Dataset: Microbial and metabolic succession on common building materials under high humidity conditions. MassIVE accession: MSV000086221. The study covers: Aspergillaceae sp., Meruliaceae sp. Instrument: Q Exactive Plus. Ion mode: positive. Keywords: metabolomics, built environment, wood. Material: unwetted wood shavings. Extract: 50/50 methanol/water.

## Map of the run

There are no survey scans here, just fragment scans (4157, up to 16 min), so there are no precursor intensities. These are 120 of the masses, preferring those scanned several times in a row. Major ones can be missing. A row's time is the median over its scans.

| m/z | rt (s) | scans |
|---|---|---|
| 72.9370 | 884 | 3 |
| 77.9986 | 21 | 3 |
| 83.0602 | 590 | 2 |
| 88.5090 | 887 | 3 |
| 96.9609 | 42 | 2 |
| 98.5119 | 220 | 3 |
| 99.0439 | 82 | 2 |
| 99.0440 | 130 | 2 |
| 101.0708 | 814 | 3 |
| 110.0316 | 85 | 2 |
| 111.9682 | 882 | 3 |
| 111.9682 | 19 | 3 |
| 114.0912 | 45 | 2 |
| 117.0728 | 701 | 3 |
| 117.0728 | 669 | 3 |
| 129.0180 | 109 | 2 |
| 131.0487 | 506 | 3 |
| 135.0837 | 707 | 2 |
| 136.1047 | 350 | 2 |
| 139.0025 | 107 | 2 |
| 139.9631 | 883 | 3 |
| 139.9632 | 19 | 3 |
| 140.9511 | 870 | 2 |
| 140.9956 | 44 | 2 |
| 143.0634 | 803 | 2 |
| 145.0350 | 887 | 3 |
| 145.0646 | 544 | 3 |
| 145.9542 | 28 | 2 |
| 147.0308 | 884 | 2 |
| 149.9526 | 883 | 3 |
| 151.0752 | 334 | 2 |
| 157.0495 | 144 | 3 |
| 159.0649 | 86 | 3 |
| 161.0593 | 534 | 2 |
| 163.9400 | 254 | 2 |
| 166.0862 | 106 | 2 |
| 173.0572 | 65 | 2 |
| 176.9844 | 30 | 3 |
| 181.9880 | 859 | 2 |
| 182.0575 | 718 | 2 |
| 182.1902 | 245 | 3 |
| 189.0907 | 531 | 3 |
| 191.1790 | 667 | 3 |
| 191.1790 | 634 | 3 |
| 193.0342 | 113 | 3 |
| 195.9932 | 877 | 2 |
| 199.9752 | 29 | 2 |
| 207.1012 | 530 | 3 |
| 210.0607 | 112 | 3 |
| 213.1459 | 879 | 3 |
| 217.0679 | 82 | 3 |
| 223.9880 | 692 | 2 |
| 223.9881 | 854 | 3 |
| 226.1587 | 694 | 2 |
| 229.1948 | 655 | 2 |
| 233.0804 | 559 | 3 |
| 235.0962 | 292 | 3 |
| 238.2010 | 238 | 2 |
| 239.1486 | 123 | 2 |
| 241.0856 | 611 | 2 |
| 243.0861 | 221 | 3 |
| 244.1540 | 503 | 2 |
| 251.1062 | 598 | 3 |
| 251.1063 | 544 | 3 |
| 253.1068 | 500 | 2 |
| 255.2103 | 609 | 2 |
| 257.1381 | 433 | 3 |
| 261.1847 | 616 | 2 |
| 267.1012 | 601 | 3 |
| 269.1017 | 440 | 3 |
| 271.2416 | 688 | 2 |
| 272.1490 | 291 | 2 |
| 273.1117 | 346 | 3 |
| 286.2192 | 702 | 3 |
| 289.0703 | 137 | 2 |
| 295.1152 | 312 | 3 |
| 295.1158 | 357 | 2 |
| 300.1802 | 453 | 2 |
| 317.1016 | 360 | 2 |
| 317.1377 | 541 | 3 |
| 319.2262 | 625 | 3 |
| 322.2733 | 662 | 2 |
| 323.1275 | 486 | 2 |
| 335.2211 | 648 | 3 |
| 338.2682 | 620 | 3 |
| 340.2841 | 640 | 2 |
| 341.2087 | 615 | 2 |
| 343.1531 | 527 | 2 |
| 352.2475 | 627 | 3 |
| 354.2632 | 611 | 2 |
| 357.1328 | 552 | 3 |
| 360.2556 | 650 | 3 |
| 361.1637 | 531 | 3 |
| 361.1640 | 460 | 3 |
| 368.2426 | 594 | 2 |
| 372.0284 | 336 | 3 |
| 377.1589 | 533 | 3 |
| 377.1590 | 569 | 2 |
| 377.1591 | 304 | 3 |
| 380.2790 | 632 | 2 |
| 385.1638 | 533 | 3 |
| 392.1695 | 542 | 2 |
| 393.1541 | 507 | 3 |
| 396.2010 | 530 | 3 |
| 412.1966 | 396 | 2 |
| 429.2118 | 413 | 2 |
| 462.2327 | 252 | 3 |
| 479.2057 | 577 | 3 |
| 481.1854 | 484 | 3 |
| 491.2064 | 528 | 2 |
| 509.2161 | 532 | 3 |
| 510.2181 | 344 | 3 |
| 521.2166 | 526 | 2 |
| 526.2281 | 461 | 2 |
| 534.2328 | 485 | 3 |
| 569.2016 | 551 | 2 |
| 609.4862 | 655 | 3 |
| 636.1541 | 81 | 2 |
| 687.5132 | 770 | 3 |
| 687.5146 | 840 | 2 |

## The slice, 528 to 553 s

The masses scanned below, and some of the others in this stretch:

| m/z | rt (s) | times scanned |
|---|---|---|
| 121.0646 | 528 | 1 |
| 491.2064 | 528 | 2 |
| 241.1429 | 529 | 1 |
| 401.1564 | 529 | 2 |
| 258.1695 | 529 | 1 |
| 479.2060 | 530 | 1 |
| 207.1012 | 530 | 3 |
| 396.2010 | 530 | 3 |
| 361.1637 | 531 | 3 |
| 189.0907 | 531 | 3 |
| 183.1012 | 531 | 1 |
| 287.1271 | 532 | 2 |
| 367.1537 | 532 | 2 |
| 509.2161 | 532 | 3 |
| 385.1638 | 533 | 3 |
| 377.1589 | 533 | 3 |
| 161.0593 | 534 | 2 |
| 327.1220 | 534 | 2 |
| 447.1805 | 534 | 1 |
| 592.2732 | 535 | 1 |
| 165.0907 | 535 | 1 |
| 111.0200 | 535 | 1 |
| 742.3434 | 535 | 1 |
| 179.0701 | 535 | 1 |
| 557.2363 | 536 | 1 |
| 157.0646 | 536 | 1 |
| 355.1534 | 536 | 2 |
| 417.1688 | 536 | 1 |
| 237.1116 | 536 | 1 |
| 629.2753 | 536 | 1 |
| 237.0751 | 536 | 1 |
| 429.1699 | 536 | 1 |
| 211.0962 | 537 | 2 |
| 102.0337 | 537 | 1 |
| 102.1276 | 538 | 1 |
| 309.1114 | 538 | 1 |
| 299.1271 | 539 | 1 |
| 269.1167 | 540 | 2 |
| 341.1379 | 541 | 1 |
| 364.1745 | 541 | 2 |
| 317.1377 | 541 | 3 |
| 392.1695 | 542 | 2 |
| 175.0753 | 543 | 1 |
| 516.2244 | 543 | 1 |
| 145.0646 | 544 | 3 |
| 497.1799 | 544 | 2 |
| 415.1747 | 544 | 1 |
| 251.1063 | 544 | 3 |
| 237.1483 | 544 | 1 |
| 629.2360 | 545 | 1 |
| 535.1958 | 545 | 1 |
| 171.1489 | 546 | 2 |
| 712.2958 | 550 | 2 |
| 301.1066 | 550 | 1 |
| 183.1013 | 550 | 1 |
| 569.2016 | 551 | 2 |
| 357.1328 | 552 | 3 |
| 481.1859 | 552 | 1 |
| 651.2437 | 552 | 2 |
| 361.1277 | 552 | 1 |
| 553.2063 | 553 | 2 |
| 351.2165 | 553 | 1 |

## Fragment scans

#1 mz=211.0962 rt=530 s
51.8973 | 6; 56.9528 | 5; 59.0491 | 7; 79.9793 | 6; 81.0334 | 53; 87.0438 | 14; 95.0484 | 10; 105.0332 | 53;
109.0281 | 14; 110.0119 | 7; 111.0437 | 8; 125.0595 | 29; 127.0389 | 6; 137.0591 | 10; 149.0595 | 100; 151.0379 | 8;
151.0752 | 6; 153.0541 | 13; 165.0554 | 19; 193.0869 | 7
Likely formula C11H14O4 ([M+H]+, ion C11H15O4+).
Peak formulas, by exact mass:
59.0491 C3H7O+ (loss of C8H8O3)
81.0334 C5H5O+ (loss of C6H10O3)
87.0438 C4H7O2+ (loss of C7H8O2)
95.0484 C6H7O+ (loss of C5H8O3)
105.0332 C7H5O+ (loss of C4H10O3)
109.0281 C6H5O2+ (loss of C5H10O2)
111.0437 C6H7O2+ (loss of C5H8O2)
125.0595 C7H9O2+ (loss of C4H6O2)
127.0389 C6H7O3+ (loss of C5H8O)
137.0591 C8H9O2+ (loss of C3H6O2)
149.0595 C9H9O2+ (loss of C2H6O2)
151.0379 C8H7O3+ (loss of C3H8O)
151.0752 C9H11O2+ (loss of C2H4O2)
153.0541 C8H9O3+ (loss of C3H6O)
Chance of each structure for C11H14O4 [M+H]+:
2-(2-Hydroxyethoxy)ethyl benzoate, O=C(OCCOCCO)c1ccccc1 32%
2-methoxy-4-(2-methyl-1,3-dioxolan-2-yl)phenol, COc1cc(C2(C)OCCO2)ccc1O 4%
4-(oxan-2-yloxy)benzene-1,2-diol, Oc1ccc(OC2CCCCO2)cc1O 3%
something else 61%

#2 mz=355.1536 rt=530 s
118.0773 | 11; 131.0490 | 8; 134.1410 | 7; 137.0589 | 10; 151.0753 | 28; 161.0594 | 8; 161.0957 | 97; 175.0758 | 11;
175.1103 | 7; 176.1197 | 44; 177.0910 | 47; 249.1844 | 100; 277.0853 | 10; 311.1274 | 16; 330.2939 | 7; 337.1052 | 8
Ion formula probably C21H23O5+.
Peak formulas, by exact mass:
118.0773 C9H10+•
131.0490 C9H7O+
137.0589 C8H9O2+
151.0753 C9H11O2+
161.0594 C10H9O2+ (loss of C11H14O3)
161.0957 C11H13O+ (loss of C10H10O4)
175.0758 C11H11O2+ (loss of C10H12O3)
176.1197 C12H16O+•
177.0910 C11H13O2+ (loss of C10H10O3)
277.0853 C18H13O3+
311.1274 C19H19O4+ (loss of C2H4O)

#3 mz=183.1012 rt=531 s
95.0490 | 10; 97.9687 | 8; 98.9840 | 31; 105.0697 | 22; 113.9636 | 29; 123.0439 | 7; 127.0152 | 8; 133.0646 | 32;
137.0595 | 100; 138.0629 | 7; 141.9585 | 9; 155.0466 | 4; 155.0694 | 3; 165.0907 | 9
Tentatively Dihydroconiferyl alcohol, COc1cc(CCCO)ccc1O (C10H14O3, [M+H]+).
Peak formulas, by exact mass:
95.0490 C6H7O+ (loss of C4H8O2)
105.0697 C8H9+ (loss of C2H6O3)
123.0439 C7H7O2+ (loss of C3H8O)
133.0646 C9H9O+
137.0595 C8H9O2+ (loss of C2H6O)
165.0907 C10H13O2+ (loss of H2O)
Chance of each structure for C10H14O3 [M+H]+:
Dihydroconiferyl alcohol, COc1cc(CCCO)ccc1O 65%
5-(3-Hydroxypropyl)-2-methoxyphenol, COc1ccc(CCCO)cc1O 6%
something else 29%

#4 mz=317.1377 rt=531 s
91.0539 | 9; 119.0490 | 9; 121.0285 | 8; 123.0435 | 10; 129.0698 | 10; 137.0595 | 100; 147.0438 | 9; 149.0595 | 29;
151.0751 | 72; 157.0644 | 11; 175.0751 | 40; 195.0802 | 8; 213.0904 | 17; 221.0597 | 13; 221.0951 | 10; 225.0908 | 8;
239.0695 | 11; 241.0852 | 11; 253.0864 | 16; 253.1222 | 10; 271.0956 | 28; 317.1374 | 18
The ion is C18H21O5+.
Peak formulas, by exact mass:
91.0539 C7H7+
119.0490 C8H7O+ (loss of C10H14O4)
121.0285 C7H5O2+ (loss of C11H16O3)
123.0435 C7H7O2+ (loss of C11H14O3)
129.0698 C10H9+ (loss of C8H12O5)
137.0595 C8H9O2+ (loss of C10H12O3)
147.0438 C9H7O2+ (loss of C9H14O3)
149.0595 C9H9O2+ (loss of C9H12O3)
151.0751 C9H11O2+ (loss of C9H10O3)
157.0644 C11H9O+ (loss of C7H12O4)
175.0751 C11H11O2+ (loss of C7H10O3)
195.0802 C14H11O+ (loss of C4H10O4)
213.0904 C14H13O2+ (loss of C4H8O3)
221.0597 C15H9O2+
221.0951 C16H13O+
225.0908 C15H13O2+ (loss of C3H8O3)
239.0695 C15H11O3+
241.0852 C15H13O3+ (loss of C3H8O2)
253.0864 C16H13O3+
253.1222 C17H17O2+ (loss of CH2O2 + H2O)
271.0956 C16H15O4+ (loss of C2H6O)
317.1374 C18H21O5+ (precursor)

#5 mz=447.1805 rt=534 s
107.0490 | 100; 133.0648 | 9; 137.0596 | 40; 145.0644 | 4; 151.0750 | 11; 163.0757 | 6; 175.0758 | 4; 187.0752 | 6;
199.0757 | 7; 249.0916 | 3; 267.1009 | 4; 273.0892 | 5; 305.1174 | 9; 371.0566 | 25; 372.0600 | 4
Fragments with one fitting formula: 107.0490 C7H7O+. Ranked ion formulas (unconfirmed): C27H27O6+, score 0.30. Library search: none.

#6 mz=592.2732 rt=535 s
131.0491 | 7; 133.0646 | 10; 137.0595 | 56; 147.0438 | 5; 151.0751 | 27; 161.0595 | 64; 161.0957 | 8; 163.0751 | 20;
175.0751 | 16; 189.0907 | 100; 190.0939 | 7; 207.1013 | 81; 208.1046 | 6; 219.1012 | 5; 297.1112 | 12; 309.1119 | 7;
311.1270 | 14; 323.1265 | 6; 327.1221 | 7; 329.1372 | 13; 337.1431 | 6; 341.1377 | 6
[M+NH4]+ of C30H38O11; a weak lead is COc1cc(C(O)C(CO)Oc2ccc(C(O)C(CO)Oc3ccc(CCCO)cc3OC)cc2OC)ccc1O or something close to it.
Peak formulas, by exact mass:
131.0491 C9H7O+
133.0646 C9H9O+
137.0595 C8H9O2+
147.0438 C9H7O2+
151.0751 C9H11O2+
161.0595 C10H9O2+
161.0957 C11H13O+
163.0751 C10H11O2+
175.0751 C11H11O2+
189.0907 C12H13O2+
207.1013 C12H15O3+
219.1012 C13H15O3+
297.1112 C18H17O4+
309.1119 C19H17O4+
311.1270 C19H19O4+
323.1265 C20H19O4+
327.1221 C19H19O5+
329.1372 C19H21O5+
337.1431 C21H21O4+
341.1377 C20H21O5+
Chance of each structure for C30H38O11 [M+NH4]+:
COc1cc(C(O)C(CO)Oc2ccc(C(O)C(CO)Oc3ccc(CCCO)cc3OC)cc2OC)ccc1O 20%
something else 80%

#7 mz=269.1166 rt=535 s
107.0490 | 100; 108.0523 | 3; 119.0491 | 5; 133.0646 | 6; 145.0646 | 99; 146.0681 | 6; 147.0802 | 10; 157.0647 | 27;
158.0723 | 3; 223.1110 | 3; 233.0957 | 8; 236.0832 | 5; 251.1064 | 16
The ion is C17H17O3+.
Peak formulas, by exact mass:
107.0490 C7H7O+ (loss of C10H10O2)
119.0491 C8H7O+ (loss of C9H10O2)
133.0646 C9H9O+ (loss of C8H8O2)
145.0646 C10H9O+ (loss of C7H8O2)
147.0802 C10H11O+ (loss of C7H6O2)
157.0647 C11H9O+ (loss of C6H8O2)
233.0957 C17H13O+ (loss of 2 H2O)
251.1064 C17H15O2+ (loss of H2O)

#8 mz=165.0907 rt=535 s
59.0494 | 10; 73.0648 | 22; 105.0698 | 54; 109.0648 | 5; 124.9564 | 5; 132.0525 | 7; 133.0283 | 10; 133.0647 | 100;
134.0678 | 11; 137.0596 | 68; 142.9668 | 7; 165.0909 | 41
Elutes with scan 3, and together they fit one molecule, C10H14O3, as [M+H]+ there and [M+H-H2O]+ here. So this ion is probably C10H13O2+.
Peak formulas, by exact mass:
59.0494 C3H7O+ (loss of C7H6O)
73.0648 C4H9O+ (loss of C6H4O)
105.0698 C8H9+ (loss of C2H4O2)
109.0648 C7H9O+ (loss of C3H4O)
133.0647 C9H9O+ (loss of CH4O)
137.0596 C8H9O2+ (loss of C2H4)
165.0909 C10H13O2+ (precursor)

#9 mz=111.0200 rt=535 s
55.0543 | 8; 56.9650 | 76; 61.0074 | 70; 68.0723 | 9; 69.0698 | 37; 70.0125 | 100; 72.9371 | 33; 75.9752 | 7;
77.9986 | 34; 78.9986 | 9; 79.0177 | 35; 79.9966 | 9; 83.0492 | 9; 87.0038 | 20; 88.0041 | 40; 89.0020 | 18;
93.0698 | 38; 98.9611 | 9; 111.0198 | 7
No confident formula. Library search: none.

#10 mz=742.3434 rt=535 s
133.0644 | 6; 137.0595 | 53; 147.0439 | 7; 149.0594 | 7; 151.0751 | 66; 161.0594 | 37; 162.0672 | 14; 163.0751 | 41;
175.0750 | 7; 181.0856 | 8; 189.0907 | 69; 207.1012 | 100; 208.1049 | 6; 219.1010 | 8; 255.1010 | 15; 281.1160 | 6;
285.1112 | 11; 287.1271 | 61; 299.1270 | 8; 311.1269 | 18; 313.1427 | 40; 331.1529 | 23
Ranked ion formulas (unconfirmed): C39H52NO13+, score 0.28. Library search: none.

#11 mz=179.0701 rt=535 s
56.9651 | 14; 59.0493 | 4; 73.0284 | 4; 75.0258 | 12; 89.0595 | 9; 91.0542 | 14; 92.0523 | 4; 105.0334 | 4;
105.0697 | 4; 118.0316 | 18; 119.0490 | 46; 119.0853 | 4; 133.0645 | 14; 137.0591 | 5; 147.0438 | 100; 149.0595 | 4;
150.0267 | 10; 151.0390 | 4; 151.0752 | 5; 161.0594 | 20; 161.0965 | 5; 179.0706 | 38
The ion is C10H11O3+. Likely class: Cinnamic acids and derivatives. May be an in-source fragment.
Peak formulas, by exact mass:
73.0284 C3H5O2+ (loss of C7H6O)
91.0542 C7H7+ (loss of C3H4O3)
105.0334 C7H5O+ (loss of C3H6O2)
105.0697 C8H9+ (loss of C2H2O3)
119.0490 C8H7O+ (loss of C2H4O2)
133.0645 C9H9O+ (loss of CH2O2)
137.0591 C8H9O2+ (loss of C2H2O)
147.0438 C9H7O2+ (loss of CH4O)
151.0752 C9H11O2+ (loss of CO)
161.0594 C10H9O2+ (loss of H2O)
179.0706 C10H11O3+ (precursor)

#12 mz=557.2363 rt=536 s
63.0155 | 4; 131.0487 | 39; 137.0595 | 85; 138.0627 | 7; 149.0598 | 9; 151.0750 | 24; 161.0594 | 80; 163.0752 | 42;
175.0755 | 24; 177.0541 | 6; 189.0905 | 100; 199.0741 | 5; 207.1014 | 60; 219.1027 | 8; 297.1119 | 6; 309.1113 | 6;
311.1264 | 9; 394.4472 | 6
Comes out with scan 6, and together they fit one molecule, C30H38O11, as [M+NH4]+ there and [M+H-H2O]+ here. So this ion is probably C30H37O10+.
Peak formulas, by exact mass:
131.0487 C9H7O+
137.0595 C8H9O2+
149.0598 C9H9O2+
151.0750 C9H11O2+
161.0594 C10H9O2+
163.0752 C10H11O2+
175.0755 C11H11O2+
177.0541 C10H9O3+
189.0905 C12H13O2+
207.1014 C12H15O3+
297.1119 C18H17O4+
309.1113 C19H17O4+
311.1264 C19H19O4+
Chance of each structure for C30H36O10 [M+H]+:
COc1cc(CC2COC(c3ccc(OC(CO)C(O)c4ccc(O)c(OC)c4)c(OC)c3)C2CO)ccc1O 35%
something else 65%

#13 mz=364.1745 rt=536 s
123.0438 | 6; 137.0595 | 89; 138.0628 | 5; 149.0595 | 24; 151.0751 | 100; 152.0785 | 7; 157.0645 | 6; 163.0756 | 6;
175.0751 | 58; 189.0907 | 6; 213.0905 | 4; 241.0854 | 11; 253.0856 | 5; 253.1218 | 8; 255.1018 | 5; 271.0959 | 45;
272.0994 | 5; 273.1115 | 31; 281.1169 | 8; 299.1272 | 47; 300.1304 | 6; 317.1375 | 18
Likely formula C19H22O6 ([M+NH4]+, ion C19H26NO6+).
Peak formulas, by exact mass:
123.0438 C7H7O2+
137.0595 C8H9O2+
149.0595 C9H9O2+
151.0751 C9H11O2+
157.0645 C11H9O+
163.0756 C10H11O2+
175.0751 C11H11O2+ (loss of C8H15NO4)
189.0907 C12H13O2+ (loss of C7H13NO4)
213.0905 C14H13O2+ (loss of C5H13NO4)
253.0856 C16H13O3+
253.1218 C17H17O2+
255.1018 C16H15O3+
271.0959 C16H15O4+
273.1115 C16H17O4+ (loss of C3H9NO2)
281.1169 C18H17O3+
299.1272 C18H19O4+
317.1375 C18H21O5+ (loss of CH5NO)
Chance of each structure for C19H22O6 [M+NH4]+:
Cedrusin, COc1cc(C2Oc3c(O)cc(CCCO)cc3C2CO)ccc1O 9%
COc1cc(C2Oc3cc(CCCO)ccc3OC2CO)ccc1O 5%
something else 86%

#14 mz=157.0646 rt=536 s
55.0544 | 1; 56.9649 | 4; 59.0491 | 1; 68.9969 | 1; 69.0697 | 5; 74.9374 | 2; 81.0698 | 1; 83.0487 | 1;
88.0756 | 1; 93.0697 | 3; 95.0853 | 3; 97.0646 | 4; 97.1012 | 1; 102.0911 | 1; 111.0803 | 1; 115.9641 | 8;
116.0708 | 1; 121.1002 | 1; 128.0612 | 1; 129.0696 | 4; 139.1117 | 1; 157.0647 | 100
Ion formula probably C11H9O+.

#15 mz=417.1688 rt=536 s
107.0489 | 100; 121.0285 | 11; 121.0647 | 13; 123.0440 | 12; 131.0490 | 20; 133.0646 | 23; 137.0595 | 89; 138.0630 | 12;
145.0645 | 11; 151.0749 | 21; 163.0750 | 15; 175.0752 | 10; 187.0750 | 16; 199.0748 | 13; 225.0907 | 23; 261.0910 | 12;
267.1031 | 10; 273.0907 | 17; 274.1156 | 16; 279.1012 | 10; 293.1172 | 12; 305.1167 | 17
Ion formula probably C26H25O5+.
Peak formulas, by exact mass:
107.0489 C7H7O+
121.0285 C7H5O2+
121.0647 C8H9O+
123.0440 C7H7O2+
131.0490 C9H7O+
133.0646 C9H9O+
137.0595 C8H9O2+
145.0645 C10H9O+
151.0749 C9H11O2+
163.0750 C10H11O2+
175.0752 C11H11O2+
187.0750 C12H11O2+
199.0748 C13H11O2+
225.0907 C15H13O2+ (loss of C11H12O3)
261.0910 C18H13O2+ (loss of C8H12O3)
273.0907 C19H13O2+ (loss of C7H12O3)
279.1012 C18H15O3+ (loss of C8H10O2)
293.1172 C19H17O3+ (loss of C7H8O2)
305.1167 C20H17O3+ (loss of C6H8O2)

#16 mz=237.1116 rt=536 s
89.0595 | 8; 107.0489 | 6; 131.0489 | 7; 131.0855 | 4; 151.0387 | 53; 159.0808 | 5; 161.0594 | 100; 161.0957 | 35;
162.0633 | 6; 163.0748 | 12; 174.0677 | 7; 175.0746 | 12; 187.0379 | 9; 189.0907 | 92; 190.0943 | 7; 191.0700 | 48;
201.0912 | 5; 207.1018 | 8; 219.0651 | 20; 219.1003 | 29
Likely formula C13H16O4 ([M+H]+, ion C13H17O4+).
Peak formulas, by exact mass:
89.0595 C4H9O2+ (loss of C9H8O2)
107.0489 C7H7O+ (loss of C6H10O3)
131.0489 C9H7O+ (loss of C4H10O3)
131.0855 C10H11+ (loss of C3H6O4)
151.0387 C8H7O3+ (loss of C5H10O)
159.0808 C11H11O+ (loss of C2H6O3)
161.0594 C10H9O2+ (loss of C3H8O2)
161.0957 C11H13O+ (loss of C2H4O3)
163.0748 C10H11O2+ (loss of C3H6O2)
175.0746 C11H11O2+ (loss of C2H6O2)
189.0907 C12H13O2+ (loss of CH4O2)
191.0700 C11H11O3+ (loss of C2H6O)
201.0912 C13H13O2+ (loss of 2 H2O)
207.1018 C12H15O3+ (loss of CH2O)
Chance of each structure for C13H16O4 [M+H]+:
COc1cc(C2OCC3COCC32)ccc1O 26%
COc1cc(C23COCC2COC3)ccc1O 6%
something else 68%

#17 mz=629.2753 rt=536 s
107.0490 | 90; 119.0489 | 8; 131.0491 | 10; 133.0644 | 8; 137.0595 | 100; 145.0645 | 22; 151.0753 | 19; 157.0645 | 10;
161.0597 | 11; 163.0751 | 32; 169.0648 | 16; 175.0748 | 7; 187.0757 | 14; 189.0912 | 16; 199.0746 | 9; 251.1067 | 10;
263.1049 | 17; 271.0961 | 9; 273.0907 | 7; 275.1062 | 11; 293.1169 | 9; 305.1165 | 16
Fragments with one fitting formula: 151.0753 C9H11O2+, 107.0490 C7H7O+. Ranked ion formulas (unconfirmed): C37H41O9+, score 0.12. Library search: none.

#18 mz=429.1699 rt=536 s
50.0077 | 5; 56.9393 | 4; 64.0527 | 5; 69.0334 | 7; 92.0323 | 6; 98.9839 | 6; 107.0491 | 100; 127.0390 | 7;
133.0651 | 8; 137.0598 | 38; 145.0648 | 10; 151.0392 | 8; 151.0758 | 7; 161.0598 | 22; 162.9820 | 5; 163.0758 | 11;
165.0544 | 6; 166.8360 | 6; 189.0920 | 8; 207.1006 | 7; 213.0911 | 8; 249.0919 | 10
Fragments with one fitting formula: 137.0598 C8H9O2+, 127.0390 C6H7O3+, 107.0491 C7H7O+, 69.0334 C4H5O+. No confident formula. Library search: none.

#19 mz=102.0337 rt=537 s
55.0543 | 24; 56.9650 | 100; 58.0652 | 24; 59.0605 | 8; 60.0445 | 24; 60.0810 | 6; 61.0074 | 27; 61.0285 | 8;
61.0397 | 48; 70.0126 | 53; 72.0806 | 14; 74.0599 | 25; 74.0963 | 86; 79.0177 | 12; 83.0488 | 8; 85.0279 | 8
No confident formula. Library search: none.

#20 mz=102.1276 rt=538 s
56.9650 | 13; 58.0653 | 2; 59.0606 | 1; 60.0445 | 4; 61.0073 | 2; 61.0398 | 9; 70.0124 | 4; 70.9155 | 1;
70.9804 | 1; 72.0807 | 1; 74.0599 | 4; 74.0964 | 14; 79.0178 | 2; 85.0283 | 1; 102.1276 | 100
Tentatively Triethylamine, CCN(CC)CC (C6H15N, [M+H]+).

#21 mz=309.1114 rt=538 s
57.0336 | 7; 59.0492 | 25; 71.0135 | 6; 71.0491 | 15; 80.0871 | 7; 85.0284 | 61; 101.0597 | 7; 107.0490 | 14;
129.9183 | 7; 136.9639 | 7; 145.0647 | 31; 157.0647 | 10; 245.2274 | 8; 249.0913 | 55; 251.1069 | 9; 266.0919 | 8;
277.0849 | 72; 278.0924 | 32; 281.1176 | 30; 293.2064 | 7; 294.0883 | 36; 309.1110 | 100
The ion is C19H17O4+.
Peak formulas, by exact mass:
57.0336 C3H5O+
59.0492 C3H7O+
71.0135 C3H3O2+
71.0491 C4H7O+
85.0284 C4H5O2+
101.0597 C5H9O2+
107.0490 C7H7O+
145.0647 C10H9O+ (loss of C9H8O3)
157.0647 C11H9O+ (loss of C8H8O3)
249.0913 C17H13O2+ (loss of C2H4O2)
251.1069 C17H15O2+ (loss of C2H2O2)
277.0849 C18H13O3+ (loss of CH4O)
278.0924 C18H14O3+•
281.1176 C18H17O3+ (loss of CO)
294.0883 C18H14O4+•
309.1110 C19H17O4+ (precursor)

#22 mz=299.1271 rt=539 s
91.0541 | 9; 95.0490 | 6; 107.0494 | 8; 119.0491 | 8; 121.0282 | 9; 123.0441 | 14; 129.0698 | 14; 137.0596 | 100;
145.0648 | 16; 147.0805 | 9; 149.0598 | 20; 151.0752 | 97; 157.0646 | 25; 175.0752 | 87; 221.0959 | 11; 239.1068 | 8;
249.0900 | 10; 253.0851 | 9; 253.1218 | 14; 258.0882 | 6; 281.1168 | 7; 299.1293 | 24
The ion is C18H19O4+.
Peak formulas, by exact mass:
91.0541 C7H7+
95.0490 C6H7O+
107.0494 C7H7O+ (loss of C11H12O3)
119.0491 C8H7O+ (loss of C10H12O3)
121.0282 C7H5O2+ (loss of C11H14O2)
123.0441 C7H7O2+ (loss of C11H12O2)
129.0698 C10H9+ (loss of C8H10O4)
137.0596 C8H9O2+ (loss of C10H10O2)
145.0648 C10H9O+ (loss of C8H10O3)
147.0805 C10H11O+ (loss of C8H8O3)
149.0598 C9H9O2+ (loss of C9H10O2)
151.0752 C9H11O2+ (loss of C9H8O2)
157.0646 C11H9O+ (loss of C7H10O3)
175.0752 C11H11O2+ (loss of C7H8O2)
221.0959 C16H13O+ (loss of C2H6O3)
239.1068 C16H15O2+ (loss of C2H4O2)
249.0900 C17H13O2+
253.0851 C16H13O3+ (loss of C2H6O)
253.1218 C17H17O2+ (loss of CH2O2)
281.1168 C18H17O3+ (loss of H2O)
299.1293 C18H19O4+ (precursor)

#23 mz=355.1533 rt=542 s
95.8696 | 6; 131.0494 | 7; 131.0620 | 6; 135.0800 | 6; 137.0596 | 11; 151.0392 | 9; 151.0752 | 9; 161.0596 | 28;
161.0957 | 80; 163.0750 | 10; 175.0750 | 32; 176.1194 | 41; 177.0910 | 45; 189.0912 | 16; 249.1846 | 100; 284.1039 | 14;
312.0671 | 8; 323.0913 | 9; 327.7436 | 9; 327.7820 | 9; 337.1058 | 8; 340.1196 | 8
Ion formula probably C21H23O5+.
Peak formulas, by exact mass:
131.0494 C9H7O+
135.0800 C9H11O+
137.0596 C8H9O2+
151.0392 C8H7O3+
151.0752 C9H11O2+
161.0596 C10H9O2+ (loss of C11H14O3)
161.0957 C11H13O+ (loss of C10H10O4)
163.0750 C10H11O2+ (loss of C11H12O3)
175.0750 C11H11O2+ (loss of C10H12O3)
176.1194 C12H16O+•
177.0910 C11H13O2+ (loss of C10H10O3)
189.0912 C12H13O2+ (loss of C9H10O3)
284.1039 C17H16O4+•

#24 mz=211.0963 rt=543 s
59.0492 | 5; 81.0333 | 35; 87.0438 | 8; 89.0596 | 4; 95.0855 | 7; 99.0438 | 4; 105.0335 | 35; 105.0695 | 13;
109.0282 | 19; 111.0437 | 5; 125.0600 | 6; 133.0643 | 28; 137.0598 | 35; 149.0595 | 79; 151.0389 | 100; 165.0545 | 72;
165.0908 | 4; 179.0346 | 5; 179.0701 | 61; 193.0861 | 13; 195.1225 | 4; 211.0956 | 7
The ion is C11H15O4+.
Peak formulas, by exact mass:
59.0492 C3H7O+ (loss of C8H8O3)
81.0333 C5H5O+ (loss of C6H10O3)
87.0438 C4H7O2+ (loss of C7H8O2)
89.0596 C4H9O2+ (loss of C7H6O2)
95.0855 C7H11+ (loss of C4H4O4)
99.0438 C5H7O2+ (loss of C6H8O2)
105.0335 C7H5O+ (loss of C4H10O3)
105.0695 C8H9+ (loss of C3H6O4)
109.0282 C6H5O2+ (loss of C5H10O2)
111.0437 C6H7O2+ (loss of C5H8O2)
125.0600 C7H9O2+ (loss of C4H6O2)
133.0643 C9H9O+ (loss of C2H6O3)
137.0598 C8H9O2+ (loss of C3H6O2)
149.0595 C9H9O2+ (loss of C2H6O2)
151.0389 C8H7O3+ (loss of C3H8O)
165.0545 C9H9O3+ (loss of C2H6O)
165.0908 C10H13O2+ (loss of CH2O2)
179.0701 C10H11O3+ (loss of CH4O)
193.0861 C11H13O3+ (loss of H2O)
211.0956 C11H15O4+ (precursor)

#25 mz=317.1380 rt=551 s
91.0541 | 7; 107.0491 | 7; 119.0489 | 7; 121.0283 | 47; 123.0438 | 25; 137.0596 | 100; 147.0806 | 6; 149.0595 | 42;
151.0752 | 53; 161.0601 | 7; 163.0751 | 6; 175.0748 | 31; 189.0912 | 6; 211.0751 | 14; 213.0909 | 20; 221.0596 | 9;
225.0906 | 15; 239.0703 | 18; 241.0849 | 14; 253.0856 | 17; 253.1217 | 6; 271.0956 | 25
The ion is C18H21O5+.
Peak formulas, by exact mass:
91.0541 C7H7+
107.0491 C7H7O+
119.0489 C8H7O+ (loss of C10H14O4)
121.0283 C7H5O2+ (loss of C11H16O3)
123.0438 C7H7O2+ (loss of C11H14O3)
137.0596 C8H9O2+ (loss of C10H12O3)
147.0806 C10H11O+ (loss of C8H10O4)
149.0595 C9H9O2+ (loss of C9H12O3)
151.0752 C9H11O2+ (loss of C9H10O3)
161.0601 C10H9O2+ (loss of C8H12O3)
163.0751 C10H11O2+ (loss of C8H10O3)
175.0748 C11H11O2+ (loss of C7H10O3)
189.0912 C12H13O2+ (loss of C6H8O3)
211.0751 C14H11O2+ (loss of C4H10O3)
213.0909 C14H13O2+ (loss of C4H8O3)
221.0596 C15H9O2+
225.0906 C15H13O2+ (loss of C3H8O3)
239.0703 C15H11O3+
241.0849 C15H13O3+ (loss of C3H8O2)
253.0856 C16H13O3+
253.1217 C17H17O2+ (loss of CH2O2 + H2O)
271.0956 C16H15O4+ (loss of C2H6O)

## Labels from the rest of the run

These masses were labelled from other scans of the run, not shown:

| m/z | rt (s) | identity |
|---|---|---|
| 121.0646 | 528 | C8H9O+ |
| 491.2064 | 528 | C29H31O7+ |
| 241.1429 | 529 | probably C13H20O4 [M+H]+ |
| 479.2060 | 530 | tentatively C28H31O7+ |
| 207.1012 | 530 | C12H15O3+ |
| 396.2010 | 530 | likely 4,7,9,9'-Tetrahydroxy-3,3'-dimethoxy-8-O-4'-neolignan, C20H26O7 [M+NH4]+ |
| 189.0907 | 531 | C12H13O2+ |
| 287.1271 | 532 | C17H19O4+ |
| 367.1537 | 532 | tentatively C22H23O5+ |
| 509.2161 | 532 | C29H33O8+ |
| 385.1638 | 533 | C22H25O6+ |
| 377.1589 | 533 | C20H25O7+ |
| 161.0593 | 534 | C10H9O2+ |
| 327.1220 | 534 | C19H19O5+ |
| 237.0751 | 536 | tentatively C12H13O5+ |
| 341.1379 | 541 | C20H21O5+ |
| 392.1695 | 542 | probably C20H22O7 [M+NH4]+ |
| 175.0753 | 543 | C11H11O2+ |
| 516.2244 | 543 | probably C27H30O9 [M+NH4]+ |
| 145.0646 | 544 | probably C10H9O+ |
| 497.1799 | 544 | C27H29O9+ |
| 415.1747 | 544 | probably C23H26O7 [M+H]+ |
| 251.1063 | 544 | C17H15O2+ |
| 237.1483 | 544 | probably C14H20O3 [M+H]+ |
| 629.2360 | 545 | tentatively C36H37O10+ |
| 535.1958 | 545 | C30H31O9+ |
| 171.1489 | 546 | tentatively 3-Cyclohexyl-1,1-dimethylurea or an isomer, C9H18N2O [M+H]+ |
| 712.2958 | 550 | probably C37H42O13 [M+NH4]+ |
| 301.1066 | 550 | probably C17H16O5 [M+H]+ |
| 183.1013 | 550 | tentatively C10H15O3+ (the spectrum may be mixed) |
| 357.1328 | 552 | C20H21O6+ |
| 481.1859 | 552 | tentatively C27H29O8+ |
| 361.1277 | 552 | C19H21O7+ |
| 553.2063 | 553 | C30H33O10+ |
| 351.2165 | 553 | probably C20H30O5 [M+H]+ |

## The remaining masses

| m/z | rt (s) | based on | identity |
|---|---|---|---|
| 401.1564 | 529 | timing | probably [M+Na]+ of the molecule that gives 396.2010 (C20H26O7) |
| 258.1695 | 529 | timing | probably [M+NH4]+ of the molecule that gives 241.1429 (C13H20O4) |
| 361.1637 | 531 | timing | probably [M+H-H2O]+ of the molecule that gives 396.2010 (C20H26O7) |
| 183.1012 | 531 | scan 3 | tentatively Dihydroconiferyl alcohol, C10H14O3 [M+H]+ |
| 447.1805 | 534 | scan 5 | unknown |
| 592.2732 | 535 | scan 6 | tentatively COc1cc(C(O)C(CO)Oc2ccc(C(O)C(CO)Oc3ccc(CCCO)cc3OC)cc2OC)ccc1O or an isomer, C30H38O11 [M+NH4]+ |
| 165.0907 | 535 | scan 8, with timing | probably [M+H-H2O]+ of the molecule that gives 183.1012 (tentatively Dihydroconiferyl alcohol) |
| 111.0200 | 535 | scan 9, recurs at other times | unknown (perhaps background, or a peak's tail) |
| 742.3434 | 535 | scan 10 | unknown |
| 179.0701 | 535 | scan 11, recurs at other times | C10H11O3+ (perhaps background, or a peak's tail) |
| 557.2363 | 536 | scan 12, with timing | probably [M+H-H2O]+ of the molecule that gives 592.2732 (C30H38O11) |
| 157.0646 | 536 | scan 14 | tentatively C11H9O+ |
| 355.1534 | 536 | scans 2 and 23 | tentatively C21H23O5+ |
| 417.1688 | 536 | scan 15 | tentatively C26H25O5+ |
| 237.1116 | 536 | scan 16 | probably C13H16O4 [M+H]+ |
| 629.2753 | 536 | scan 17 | unknown |
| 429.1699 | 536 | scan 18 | unknown |
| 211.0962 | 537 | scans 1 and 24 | probably C11H14O4 [M+H]+ |
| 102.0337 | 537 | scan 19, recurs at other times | unknown (perhaps background, or a peak's tail) |
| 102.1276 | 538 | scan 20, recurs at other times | tentatively Triethylamine, C6H15N [M+H]+, usually a lab contaminant (perhaps background, or a peak's tail) |
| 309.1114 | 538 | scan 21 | C19H17O4+ |
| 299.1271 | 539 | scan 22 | C18H19O4+ |
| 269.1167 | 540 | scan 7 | C17H17O3+ |
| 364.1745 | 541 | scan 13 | probably C19H22O6 [M+NH4]+ |
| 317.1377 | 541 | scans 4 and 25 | C18H21O5+ |
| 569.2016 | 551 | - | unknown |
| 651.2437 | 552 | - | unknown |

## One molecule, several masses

- At 529 s, 2 masses probably come from one molecule, C13H20O4: 241.1429 [M+H]+ and 258.1695 [M+NH4]+.
- At 530 s, 3 masses probably come from one molecule, likely 4,7,9,9'-Tetrahydroxy-3,3'-dimethoxy-8-O-4'-neolignan (C20H26O7): 396.2010 [M+NH4]+, 401.1564 [M+Na]+ and 361.1637 [M+H-H2O]+.
- At 531 s, 2 masses probably come from one molecule, tentatively Dihydroconiferyl alcohol (C10H14O3): 183.1012 [M+H]+ and 165.0907 [M+H-H2O]+.
- At 535 s, 2 masses probably come from one molecule, tentatively COc1cc(C(O)C(CO)Oc2ccc(C(O)C(CO)Oc3ccc(CCCO)cc3OC)cc2OC)ccc1O or an isomer (C30H38O11): 592.2732 [M+NH4]+ and 557.2363 [M+H-H2O]+.